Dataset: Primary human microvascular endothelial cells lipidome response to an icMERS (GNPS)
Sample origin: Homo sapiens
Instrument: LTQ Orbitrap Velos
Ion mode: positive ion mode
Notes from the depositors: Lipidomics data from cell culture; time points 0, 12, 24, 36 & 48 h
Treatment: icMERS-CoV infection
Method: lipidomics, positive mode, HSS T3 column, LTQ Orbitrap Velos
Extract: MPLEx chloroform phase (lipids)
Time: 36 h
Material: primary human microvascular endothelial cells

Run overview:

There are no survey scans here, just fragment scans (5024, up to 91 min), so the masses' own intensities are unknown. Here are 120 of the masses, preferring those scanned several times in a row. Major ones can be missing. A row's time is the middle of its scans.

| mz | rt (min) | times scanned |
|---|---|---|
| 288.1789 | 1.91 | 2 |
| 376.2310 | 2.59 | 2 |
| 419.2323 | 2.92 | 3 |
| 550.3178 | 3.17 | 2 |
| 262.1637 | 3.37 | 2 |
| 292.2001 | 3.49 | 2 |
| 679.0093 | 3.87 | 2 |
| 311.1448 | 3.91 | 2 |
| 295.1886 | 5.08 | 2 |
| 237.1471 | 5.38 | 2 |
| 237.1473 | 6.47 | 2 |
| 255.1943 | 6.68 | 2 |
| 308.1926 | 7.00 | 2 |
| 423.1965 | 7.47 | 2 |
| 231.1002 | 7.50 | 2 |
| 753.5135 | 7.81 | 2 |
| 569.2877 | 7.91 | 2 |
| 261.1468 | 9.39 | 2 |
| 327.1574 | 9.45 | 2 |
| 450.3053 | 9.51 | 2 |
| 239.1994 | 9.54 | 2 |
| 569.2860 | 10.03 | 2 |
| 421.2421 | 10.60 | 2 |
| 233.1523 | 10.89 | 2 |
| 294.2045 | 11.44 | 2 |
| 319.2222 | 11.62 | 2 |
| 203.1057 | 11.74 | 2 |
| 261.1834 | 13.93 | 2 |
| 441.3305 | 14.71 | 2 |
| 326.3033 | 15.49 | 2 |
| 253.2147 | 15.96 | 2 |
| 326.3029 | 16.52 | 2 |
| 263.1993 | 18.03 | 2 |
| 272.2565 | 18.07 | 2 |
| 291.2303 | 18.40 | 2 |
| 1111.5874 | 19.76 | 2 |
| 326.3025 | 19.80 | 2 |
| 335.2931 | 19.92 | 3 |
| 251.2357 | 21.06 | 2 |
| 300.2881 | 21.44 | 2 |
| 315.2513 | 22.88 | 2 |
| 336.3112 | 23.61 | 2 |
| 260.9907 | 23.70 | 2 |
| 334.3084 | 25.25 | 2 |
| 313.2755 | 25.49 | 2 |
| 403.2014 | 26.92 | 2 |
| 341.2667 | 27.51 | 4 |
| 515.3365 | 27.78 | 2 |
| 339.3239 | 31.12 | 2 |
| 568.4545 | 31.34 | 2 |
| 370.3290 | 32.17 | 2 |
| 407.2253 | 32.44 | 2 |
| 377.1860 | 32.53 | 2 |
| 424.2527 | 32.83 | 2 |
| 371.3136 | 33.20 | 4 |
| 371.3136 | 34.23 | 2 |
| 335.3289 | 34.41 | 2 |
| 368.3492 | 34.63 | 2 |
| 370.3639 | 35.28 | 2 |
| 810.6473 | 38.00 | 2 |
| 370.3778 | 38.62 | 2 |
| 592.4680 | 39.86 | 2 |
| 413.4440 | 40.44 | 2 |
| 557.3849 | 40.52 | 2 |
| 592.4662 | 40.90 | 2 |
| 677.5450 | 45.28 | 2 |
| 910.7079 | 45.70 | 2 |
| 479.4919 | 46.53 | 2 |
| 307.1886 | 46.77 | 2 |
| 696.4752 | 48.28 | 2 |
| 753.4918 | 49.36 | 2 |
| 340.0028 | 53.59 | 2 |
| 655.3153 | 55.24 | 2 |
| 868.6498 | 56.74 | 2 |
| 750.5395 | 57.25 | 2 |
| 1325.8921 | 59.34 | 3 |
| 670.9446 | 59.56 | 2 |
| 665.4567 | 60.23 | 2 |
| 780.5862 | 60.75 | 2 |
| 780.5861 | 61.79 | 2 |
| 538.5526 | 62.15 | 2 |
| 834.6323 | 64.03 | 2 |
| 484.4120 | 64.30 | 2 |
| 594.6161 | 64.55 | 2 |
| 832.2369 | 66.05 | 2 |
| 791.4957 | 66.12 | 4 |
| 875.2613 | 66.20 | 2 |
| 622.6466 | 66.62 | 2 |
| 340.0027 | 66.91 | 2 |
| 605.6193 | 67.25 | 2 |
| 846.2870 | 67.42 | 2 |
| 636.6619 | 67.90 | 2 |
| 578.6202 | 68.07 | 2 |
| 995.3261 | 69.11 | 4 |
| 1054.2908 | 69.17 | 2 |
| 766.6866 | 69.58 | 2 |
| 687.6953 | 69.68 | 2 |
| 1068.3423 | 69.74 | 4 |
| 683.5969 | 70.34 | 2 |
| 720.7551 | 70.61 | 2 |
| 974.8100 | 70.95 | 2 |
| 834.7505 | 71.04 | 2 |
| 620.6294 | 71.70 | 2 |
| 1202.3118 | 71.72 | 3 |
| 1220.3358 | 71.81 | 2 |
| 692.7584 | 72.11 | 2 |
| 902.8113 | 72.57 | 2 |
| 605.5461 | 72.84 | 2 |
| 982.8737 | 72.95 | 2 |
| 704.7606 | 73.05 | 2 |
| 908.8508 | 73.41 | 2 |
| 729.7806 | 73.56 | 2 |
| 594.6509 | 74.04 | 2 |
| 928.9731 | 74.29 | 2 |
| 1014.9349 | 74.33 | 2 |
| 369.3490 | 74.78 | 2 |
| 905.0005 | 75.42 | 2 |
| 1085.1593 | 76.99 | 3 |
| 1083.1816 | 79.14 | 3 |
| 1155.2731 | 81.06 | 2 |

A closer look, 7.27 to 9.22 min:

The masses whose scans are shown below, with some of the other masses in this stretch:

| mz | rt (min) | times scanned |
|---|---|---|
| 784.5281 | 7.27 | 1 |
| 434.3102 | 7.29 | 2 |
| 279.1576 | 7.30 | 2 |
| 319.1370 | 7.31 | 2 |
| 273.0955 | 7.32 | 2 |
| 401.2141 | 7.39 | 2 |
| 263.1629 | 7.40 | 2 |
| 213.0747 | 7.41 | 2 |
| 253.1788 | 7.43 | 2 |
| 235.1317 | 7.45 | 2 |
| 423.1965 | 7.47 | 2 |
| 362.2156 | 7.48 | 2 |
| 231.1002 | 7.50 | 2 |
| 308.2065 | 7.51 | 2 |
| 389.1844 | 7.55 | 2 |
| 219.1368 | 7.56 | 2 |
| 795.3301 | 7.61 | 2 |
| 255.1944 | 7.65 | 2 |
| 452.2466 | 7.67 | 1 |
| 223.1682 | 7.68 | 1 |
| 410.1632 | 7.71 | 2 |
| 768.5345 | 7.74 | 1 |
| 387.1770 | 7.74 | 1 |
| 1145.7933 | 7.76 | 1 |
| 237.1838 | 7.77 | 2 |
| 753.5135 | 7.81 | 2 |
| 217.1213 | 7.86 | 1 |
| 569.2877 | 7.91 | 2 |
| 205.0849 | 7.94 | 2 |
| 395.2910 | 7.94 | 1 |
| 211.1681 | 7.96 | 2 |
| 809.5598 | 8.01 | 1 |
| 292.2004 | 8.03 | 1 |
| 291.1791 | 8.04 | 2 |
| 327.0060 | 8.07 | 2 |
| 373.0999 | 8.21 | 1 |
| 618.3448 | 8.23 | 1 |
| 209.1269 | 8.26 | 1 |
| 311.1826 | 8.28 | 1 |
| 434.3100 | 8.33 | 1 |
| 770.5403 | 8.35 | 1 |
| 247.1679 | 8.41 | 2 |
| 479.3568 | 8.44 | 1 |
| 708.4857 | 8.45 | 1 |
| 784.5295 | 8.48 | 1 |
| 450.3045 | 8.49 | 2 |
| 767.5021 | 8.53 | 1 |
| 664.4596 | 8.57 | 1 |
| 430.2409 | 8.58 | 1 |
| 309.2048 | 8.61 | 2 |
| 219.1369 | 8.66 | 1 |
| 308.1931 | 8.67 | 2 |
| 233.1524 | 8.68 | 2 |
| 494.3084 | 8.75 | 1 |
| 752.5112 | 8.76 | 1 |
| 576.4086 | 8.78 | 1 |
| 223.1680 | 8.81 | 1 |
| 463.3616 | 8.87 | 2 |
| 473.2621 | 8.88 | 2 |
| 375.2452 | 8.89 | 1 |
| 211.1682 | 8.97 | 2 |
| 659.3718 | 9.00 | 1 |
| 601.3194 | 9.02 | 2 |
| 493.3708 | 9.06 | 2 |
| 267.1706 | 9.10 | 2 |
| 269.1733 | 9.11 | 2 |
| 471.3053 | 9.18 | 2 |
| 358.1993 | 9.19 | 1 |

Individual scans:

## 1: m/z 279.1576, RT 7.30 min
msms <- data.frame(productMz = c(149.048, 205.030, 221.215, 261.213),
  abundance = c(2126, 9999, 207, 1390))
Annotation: Ion formula C16H23O4+; adduct and structure open. A better scan would help confirm this. Some main peaks are unassigned, so the spectrum may be mixed.

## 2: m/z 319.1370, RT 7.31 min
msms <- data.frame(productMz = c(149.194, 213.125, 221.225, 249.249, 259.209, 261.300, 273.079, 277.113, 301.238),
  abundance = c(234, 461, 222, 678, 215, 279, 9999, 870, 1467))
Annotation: Ion formula probably C14H23O8+. A better scan would help confirm this. Some main peaks are unassigned, so the spectrum may be mixed.

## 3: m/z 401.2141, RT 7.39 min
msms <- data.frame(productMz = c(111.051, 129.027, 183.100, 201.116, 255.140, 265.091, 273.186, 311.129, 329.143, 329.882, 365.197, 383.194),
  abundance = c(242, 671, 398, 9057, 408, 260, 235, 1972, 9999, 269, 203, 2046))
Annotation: Ion formula C20H33O8+; adduct and structure open. A better scan would help confirm this. Some main peaks are unassigned, so the spectrum may be mixed.

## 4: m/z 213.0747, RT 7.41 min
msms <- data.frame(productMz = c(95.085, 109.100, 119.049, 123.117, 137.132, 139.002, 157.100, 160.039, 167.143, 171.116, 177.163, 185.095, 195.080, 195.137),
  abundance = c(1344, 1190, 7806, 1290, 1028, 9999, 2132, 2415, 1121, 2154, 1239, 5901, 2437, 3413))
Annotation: Low-mass fragments fit 109.100 C8H13+, 95.085 C7H11+. Formula: undetermined. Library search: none.

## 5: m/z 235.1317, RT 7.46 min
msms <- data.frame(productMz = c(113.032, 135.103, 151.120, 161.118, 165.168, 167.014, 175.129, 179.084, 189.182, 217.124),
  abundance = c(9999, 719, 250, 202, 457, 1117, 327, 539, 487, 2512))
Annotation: Ion formula C14H19O3+; adduct and structure open. A better scan would help confirm this. Some main peaks are unassigned, so the spectrum may be mixed.

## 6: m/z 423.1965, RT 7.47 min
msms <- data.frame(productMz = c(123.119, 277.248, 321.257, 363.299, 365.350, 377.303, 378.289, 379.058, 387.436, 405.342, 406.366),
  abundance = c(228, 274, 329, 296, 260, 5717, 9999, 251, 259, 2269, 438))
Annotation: Ion formula C20H32NaO8+; adduct and structure open. Another ion of the same compound would help confirm this. Some main peaks are unassigned, so the spectrum may be mixed.

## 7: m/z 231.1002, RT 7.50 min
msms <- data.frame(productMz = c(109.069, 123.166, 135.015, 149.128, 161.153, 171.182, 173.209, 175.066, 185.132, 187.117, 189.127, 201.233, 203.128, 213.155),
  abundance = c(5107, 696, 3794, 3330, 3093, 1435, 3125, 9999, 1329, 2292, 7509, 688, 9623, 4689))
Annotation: Ion formula C14H15O3+; adduct and structure open. A better scan would help confirm this. Some main peaks are unassigned, so the spectrum may be mixed.

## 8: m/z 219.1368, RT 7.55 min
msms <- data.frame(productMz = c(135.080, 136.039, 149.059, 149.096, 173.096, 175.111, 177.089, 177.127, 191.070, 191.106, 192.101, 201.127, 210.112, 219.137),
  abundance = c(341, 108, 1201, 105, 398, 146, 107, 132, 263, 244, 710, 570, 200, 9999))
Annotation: C14H19O2+; most likely C14H18O2 as [M+H]+. No structure assigned.
Annotated peaks: 219.137 = C14H19O2+ precursor | 201.127 = C14H17O+ loss of H2O | 191.106 = C12H15O2+ loss of C2H4 | 177.127 = C12H17O+ loss of C2H2O | 175.111 = C12H15O+ loss of C2H4O | 173.096 = C12H13O+ loss of C2H6O | 149.096 = C10H13O+ loss of C4H6O | 149.059 = C9H9O2+ loss of C5H10 | 135.080 = C9H11O+ loss of C5H8O

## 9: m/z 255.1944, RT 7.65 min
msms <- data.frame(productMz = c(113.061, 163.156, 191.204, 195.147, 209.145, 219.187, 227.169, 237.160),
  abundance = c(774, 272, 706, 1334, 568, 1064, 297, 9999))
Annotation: Ion formula C15H27O3+; adduct and structure open. A better scan would help confirm this. Some main peaks are unassigned, so the spectrum may be mixed.

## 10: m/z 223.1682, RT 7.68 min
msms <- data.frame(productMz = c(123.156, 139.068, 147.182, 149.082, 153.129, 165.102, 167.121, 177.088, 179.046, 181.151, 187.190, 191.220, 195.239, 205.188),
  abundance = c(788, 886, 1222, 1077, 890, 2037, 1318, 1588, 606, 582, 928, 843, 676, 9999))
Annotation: Ion formula probably C14H23O2+. A better scan would help confirm this. Some main peaks are unassigned, so the spectrum may be mixed.

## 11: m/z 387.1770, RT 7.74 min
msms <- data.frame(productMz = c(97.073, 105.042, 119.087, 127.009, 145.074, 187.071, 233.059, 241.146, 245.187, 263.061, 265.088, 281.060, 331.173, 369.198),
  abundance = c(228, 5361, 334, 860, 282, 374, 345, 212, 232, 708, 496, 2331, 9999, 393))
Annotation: Ion formula probably C22H27O6+. A better scan would help confirm this. Some main peaks are unassigned, so the spectrum may be mixed.

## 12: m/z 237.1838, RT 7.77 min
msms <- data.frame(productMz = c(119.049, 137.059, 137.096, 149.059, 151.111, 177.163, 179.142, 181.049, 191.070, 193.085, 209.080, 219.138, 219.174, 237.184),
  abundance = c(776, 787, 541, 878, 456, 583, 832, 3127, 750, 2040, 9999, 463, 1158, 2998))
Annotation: C15H25O2+; most likely C15H24O2 as [M+H]+. No structure assigned. Some main peaks are unassigned, so the spectrum may be mixed.

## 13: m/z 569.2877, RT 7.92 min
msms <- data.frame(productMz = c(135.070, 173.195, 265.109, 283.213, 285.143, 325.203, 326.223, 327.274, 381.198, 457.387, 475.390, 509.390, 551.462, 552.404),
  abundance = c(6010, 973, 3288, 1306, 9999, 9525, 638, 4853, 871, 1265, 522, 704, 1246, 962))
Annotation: Ion formula probably C36H41O6+. A better scan would help confirm this. Some main peaks are unassigned, so the spectrum may be mixed.

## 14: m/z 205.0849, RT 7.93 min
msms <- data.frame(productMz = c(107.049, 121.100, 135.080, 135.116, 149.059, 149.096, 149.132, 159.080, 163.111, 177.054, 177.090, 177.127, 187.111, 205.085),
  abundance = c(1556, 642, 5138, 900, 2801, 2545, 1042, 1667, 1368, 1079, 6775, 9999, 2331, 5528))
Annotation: Ion formula probably C12H13O3+.
Annotated peaks: 205.085 = C12H13O3+ precursor | 177.090 = C11H13O2+ loss of CO | 177.054 = C10H9O3+ loss of C2H4 | 159.080 = C11H11O+ loss of CH2O2 | 149.096 = C10H13O+ loss of C2O2 | 149.059 = C9H9O2+ loss of C3H4O | 135.080 = C9H11O+ loss of C3H2O2 | 121.100 = C9H13+ loss of C3O3 | 107.049 = C7H7O+ loss of C5H6O2

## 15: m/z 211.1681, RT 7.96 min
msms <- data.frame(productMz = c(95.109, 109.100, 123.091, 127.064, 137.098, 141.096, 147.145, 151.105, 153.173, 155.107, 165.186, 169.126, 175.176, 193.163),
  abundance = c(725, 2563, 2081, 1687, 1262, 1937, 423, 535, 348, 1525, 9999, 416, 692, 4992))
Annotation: Ion formula probably C13H23O2+. Some main peaks are unassigned, so the spectrum may be mixed.

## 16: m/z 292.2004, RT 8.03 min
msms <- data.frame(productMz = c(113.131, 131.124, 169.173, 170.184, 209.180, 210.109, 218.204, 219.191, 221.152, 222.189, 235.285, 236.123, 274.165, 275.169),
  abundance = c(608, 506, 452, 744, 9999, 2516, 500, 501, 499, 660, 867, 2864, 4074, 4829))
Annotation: Ion formula C16H26N3O2+; adduct and structure open. A better scan would help confirm this.

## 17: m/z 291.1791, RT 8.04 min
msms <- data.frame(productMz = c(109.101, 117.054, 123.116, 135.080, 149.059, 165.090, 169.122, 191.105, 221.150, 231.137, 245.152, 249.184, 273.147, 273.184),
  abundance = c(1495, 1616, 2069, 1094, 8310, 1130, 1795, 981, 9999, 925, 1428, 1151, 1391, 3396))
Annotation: Low-mass fragments fit 169.122 C10H17O2+, 123.116 C9H15+, 117.054 C5H9O3+, 109.101 C8H13+. Formula: undetermined. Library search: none.

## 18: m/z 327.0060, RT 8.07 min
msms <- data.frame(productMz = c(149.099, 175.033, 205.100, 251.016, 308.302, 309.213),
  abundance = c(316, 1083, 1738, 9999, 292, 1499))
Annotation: Ion formula probably C9H19Cl3O4P+. A better scan would help confirm this.

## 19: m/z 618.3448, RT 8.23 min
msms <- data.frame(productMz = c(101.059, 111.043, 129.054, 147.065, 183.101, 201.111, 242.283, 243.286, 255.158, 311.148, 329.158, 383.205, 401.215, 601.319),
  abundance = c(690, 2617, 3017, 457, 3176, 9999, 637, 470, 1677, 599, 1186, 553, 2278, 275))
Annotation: [M+NH4]+ of C30H48O12, probably (AA-BD)3 cyclic, O=C1CCCCC(=O)OCCCCOC(=O)CCCCC(=O)OCCCCOC(=O)CCCCC(=O)OCCCCO1. Class: Carboxylic acids and derivatives.
Annotated peaks: 401.215 = C20H33O8+ | 383.205 = C20H31O7+ | 329.158 = C16H25O7+ | 311.148 = C16H23O6+ | 255.158 = C14H23O4+ | 242.283 = C16H36N+ | 201.111 = C10H17O4+ | 183.101 = C10H15O3+ | 147.065 = C6H11O4+ | 129.054 = C6H9O3+ | 111.043 = C6H7O2+ | 101.059 = C5H9O2+
Structure candidates for C30H48O12 [M+NH4]+, most likely first: (AA-BD)3 cyclic, O=C1CCCCC(=O)OCCCCOC(=O)CCCCC(=O)OCCCCOC(=O)CCCCC(=O)OCCCCO1, p=0.82 | none of these, p=0.18

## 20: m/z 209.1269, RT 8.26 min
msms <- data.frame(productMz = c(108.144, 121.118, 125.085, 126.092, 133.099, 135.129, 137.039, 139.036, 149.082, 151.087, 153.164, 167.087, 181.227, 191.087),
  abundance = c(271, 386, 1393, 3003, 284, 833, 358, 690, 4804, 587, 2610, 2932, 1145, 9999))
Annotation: Ion formula probably C11H17N2O2+. A better scan would help confirm this. Some main peaks are unassigned, so the spectrum may be mixed.

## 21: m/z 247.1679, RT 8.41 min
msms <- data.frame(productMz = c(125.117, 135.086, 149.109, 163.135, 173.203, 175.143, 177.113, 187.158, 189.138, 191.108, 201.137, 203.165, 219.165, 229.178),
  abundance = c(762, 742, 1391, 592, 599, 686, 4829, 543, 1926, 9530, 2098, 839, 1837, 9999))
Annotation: Ion formula C16H23O2+; adduct and structure open. A better scan would help confirm this. Some main peaks are unassigned, so the spectrum may be mixed.

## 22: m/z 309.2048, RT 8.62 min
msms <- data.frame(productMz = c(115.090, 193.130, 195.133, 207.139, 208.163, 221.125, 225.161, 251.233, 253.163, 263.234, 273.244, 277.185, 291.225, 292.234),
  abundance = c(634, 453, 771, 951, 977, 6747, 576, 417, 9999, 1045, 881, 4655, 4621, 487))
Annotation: Ion formula C18H29O4+; adduct and structure open. A better scan would help confirm this. Some main peaks are unassigned, so the spectrum may be mixed.

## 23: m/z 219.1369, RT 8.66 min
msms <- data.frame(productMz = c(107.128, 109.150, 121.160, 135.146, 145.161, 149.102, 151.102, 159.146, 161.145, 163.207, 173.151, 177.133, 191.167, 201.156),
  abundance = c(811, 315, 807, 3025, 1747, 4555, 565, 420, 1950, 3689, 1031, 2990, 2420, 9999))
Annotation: Ion formula probably C14H19O2+. A better scan would help confirm this. Some main peaks are unassigned, so the spectrum may be mixed.

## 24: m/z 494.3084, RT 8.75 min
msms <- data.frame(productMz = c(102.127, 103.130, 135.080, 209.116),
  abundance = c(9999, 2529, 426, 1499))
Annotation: Formula candidates: C27H44NO7+, score 0.70. Assuming C27H44NO7+: assigned ions: 209.116 C12H17O3+, 135.080 C9H11O+, 102.127 C6H16N+. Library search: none.

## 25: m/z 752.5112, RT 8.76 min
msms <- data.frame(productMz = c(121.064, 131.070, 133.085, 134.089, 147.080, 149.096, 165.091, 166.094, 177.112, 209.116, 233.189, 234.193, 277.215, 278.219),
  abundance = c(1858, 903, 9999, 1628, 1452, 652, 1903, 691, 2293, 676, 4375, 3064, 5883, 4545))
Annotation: [M+NH4]+ of C38H70O13; a weak lead is CC(C)(C)CC(C)(C)c1ccc(OCCOCCOCCOCCOCCOCCOCCOCCOCCOCCOCCOCCO)cc1 or something close to it.
Annotated peaks: 277.215 = C18H29O2+ | 233.189 = C16H25O+ | 209.116 = C12H17O3+ | 177.112 = C8H17O4+ | 165.091 = C10H13O2+ | 149.096 = C10H13O+ | 147.080 = C10H11O+ | 133.085 = C6H13O3+ | 131.070 = C6H11O3+ | 121.064 = C8H9O+
Structure candidates for C38H70O13 [M+NH4]+, most likely first: CC(C)(C)CC(C)(C)c1ccc(OCCOCCOCCOCCOCCOCCOCCOCCOCCOCCOCCOCCO)cc1, p=0.34 | CCCCCCCCc1ccc(OCCOCCOCCOCCOCCOCCOCCOCCOCCOCCOCCOCCO)cc1, p=0.12 | none of these, p=0.54

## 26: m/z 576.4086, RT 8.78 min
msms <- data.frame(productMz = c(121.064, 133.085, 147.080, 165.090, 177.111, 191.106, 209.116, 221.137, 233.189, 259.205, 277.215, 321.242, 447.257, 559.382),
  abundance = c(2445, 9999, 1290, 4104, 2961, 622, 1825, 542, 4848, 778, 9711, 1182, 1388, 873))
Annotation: Tentatively Anapoe-X-114, CC(C)(C)CC(C)(C)c1ccc(OCCOCCOCCOCCOCCOCCOCCOCCO)cc1 (C30H54O9, [M+NH4]+). Class: Benzene and substituted derivatives.
Annotated peaks: 559.382 = C30H55O9+ loss of NH3 | 447.257 = C22H39O9+ loss of C8H19N | 277.215 = C18H29O2+ | 259.205 = C18H27O+ | 233.189 = C16H25O+ | 221.137 = C10H21O5+ | 209.116 = C12H17O3+ | 191.106 = C12H15O2+ | 177.111 = C8H17O4+ | 165.090 = C10H13O2+ | 147.080 = C10H11O+ | 133.085 = C6H13O3+ | 121.064 = C8H9O+
Structure candidates for C30H54O9 [M+NH4]+, most likely first: Anapoe-X-114, CC(C)(C)CC(C)(C)c1ccc(OCCOCCOCCOCCOCCOCCOCCOCCO)cc1, p=0.61 | none of these, p=0.39

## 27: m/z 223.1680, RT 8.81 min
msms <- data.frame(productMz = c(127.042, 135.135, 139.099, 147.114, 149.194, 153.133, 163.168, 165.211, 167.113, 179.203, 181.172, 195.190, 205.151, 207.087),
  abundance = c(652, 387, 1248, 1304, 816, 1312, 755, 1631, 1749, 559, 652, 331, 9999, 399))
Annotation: Ion formula probably C14H23O2+. A better scan would help confirm this. Some main peaks are unassigned, so the spectrum may be mixed.

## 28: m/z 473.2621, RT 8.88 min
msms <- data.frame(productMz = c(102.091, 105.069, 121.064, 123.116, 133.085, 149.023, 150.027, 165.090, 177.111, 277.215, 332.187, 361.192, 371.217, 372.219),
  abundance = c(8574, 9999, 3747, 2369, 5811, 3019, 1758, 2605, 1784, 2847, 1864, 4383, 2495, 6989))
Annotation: Low-mass fragments fit 133.085 C6H13O3+, 123.116 C9H15+, 121.064 C8H9O+, 105.069 C8H9+, 102.091 C5H12NO+. Commonly read as 133.085 (polyethylene glycol unit), though other structures fit. Formula candidates: C26H37N2O6+, score 0.21. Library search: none.

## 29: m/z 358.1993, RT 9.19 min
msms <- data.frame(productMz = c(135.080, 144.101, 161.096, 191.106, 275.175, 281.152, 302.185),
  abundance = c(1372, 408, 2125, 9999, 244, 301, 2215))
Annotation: [M+NH4]+ of C21H24O4, probably Bisphenol A diglycidyl ether, CC(C)(c1ccc(OCC2CO2)cc1)c1ccc(OCC2CO2)cc1.
Annotated peaks: 191.106 = C12H15O2+ loss of C9H13NO2 | 161.096 = C11H13O+ loss of C10H15NO3 | 135.080 = C9H11O+
Structure candidates for C21H24O4 [M+NH4]+, most likely first: Bisphenol A diglycidyl ether, CC(C)(c1ccc(OCC2CO2)cc1)c1ccc(OCC2CO2)cc1, p=0.86 | CC(C)(c1ccc(OCC2CO2)cc1)c1ccc(OC2COC2)cc1, p=0.03 | none of these, p=0.11

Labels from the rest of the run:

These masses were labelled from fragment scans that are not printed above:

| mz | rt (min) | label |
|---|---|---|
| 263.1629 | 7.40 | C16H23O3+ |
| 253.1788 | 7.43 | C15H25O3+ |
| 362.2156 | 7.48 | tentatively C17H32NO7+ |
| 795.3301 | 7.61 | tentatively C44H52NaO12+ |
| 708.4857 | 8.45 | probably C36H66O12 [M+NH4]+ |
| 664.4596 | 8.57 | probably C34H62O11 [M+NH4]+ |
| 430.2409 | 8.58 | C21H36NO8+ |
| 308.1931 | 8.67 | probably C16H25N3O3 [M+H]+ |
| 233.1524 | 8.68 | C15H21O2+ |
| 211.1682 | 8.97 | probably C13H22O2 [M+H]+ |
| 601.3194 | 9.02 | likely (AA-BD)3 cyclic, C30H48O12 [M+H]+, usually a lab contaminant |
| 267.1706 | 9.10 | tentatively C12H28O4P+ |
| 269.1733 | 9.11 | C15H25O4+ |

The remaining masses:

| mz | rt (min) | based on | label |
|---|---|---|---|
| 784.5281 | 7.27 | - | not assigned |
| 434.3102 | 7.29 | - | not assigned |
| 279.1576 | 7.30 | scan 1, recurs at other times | probably C16H23O4+ (the spectrum may be mixed) (perhaps background, or a peak's tail) |
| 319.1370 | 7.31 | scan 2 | tentatively C14H23O8+ (the spectrum may be mixed) |
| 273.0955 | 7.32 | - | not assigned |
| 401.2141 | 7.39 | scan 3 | probably C20H33O8+ (the spectrum may be mixed) |
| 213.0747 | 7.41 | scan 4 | not assigned |
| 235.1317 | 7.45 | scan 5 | probably C14H19O3+ (the spectrum may be mixed) |
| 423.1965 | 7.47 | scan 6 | probably C20H32NaO8+ (the spectrum may be mixed) |
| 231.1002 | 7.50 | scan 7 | probably C14H15O3+ (the spectrum may be mixed) |
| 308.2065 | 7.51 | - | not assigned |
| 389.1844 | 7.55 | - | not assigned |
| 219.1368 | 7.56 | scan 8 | probably C14H18O2 [M+H]+ |
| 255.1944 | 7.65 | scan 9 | probably C15H27O3+ (the spectrum may be mixed) |
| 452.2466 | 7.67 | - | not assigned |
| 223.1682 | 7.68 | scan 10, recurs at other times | tentatively C14H23O2+ (the spectrum may be mixed) (perhaps background, or a peak's tail) |
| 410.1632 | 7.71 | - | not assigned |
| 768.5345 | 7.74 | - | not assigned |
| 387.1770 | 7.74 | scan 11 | tentatively C22H27O6+ (the spectrum may be mixed) |
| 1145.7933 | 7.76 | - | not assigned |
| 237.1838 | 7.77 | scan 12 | probably C15H24O2 [M+H]+ (the spectrum may be mixed) |
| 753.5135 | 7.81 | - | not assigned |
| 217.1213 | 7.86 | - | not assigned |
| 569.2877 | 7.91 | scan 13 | tentatively C36H41O6+ (the spectrum may be mixed) |
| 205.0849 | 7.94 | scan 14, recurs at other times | tentatively C12H13O3+ (perhaps background, or a peak's tail) |
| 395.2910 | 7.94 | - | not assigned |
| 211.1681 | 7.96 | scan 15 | tentatively C13H23O2+ (the spectrum may be mixed) |
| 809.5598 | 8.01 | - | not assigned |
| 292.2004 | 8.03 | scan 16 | probably C16H26N3O2+ |
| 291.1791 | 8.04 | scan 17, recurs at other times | not assigned (perhaps background, or a peak's tail) |
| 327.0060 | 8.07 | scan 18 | tentatively C9H19Cl3O4P+ |
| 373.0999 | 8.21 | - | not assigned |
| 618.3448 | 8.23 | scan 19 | likely (AA-BD)3 cyclic, C30H48O12 [M+NH4]+, usually a lab contaminant |
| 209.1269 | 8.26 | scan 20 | tentatively C11H17N2O2+ (the spectrum may be mixed) |
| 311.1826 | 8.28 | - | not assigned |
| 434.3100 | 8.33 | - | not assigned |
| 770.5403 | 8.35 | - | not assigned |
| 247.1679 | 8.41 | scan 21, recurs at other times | probably C16H23O2+ (the spectrum may be mixed) (perhaps background, or a peak's tail) |
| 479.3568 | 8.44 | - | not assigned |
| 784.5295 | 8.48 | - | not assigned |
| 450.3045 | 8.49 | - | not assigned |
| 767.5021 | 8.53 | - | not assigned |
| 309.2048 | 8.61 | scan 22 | probably C18H29O4+ (the spectrum may be mixed) |
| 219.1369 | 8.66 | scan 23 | tentatively C14H19O2+ (the spectrum may be mixed) |
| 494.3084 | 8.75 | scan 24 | not assigned |
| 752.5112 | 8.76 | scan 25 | tentatively CC(C)(C)CC(C)(C)c1ccc(OCCOCCOCCOCCOCCOCCOCCOCCOCCOCCOCCOCCO)cc1 or an isomer, C38H70O13 [M+NH4]+, usually a lab contaminant |
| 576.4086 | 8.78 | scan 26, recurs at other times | tentatively Anapoe-X-114, C30H54O9 [M+NH4]+, usually a lab contaminant (perhaps background, or a peak's tail) |
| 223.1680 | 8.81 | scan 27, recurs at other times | tentatively C14H23O2+ (the spectrum may be mixed) (perhaps background, or a peak's tail) |
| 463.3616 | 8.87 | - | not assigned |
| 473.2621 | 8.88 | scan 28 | not assigned |
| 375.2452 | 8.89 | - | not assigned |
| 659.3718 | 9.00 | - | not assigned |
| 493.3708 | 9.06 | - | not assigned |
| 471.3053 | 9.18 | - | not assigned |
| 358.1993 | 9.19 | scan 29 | likely Bisphenol A diglycidyl ether, C21H24O4 [M+NH4]+, usually a lab contaminant |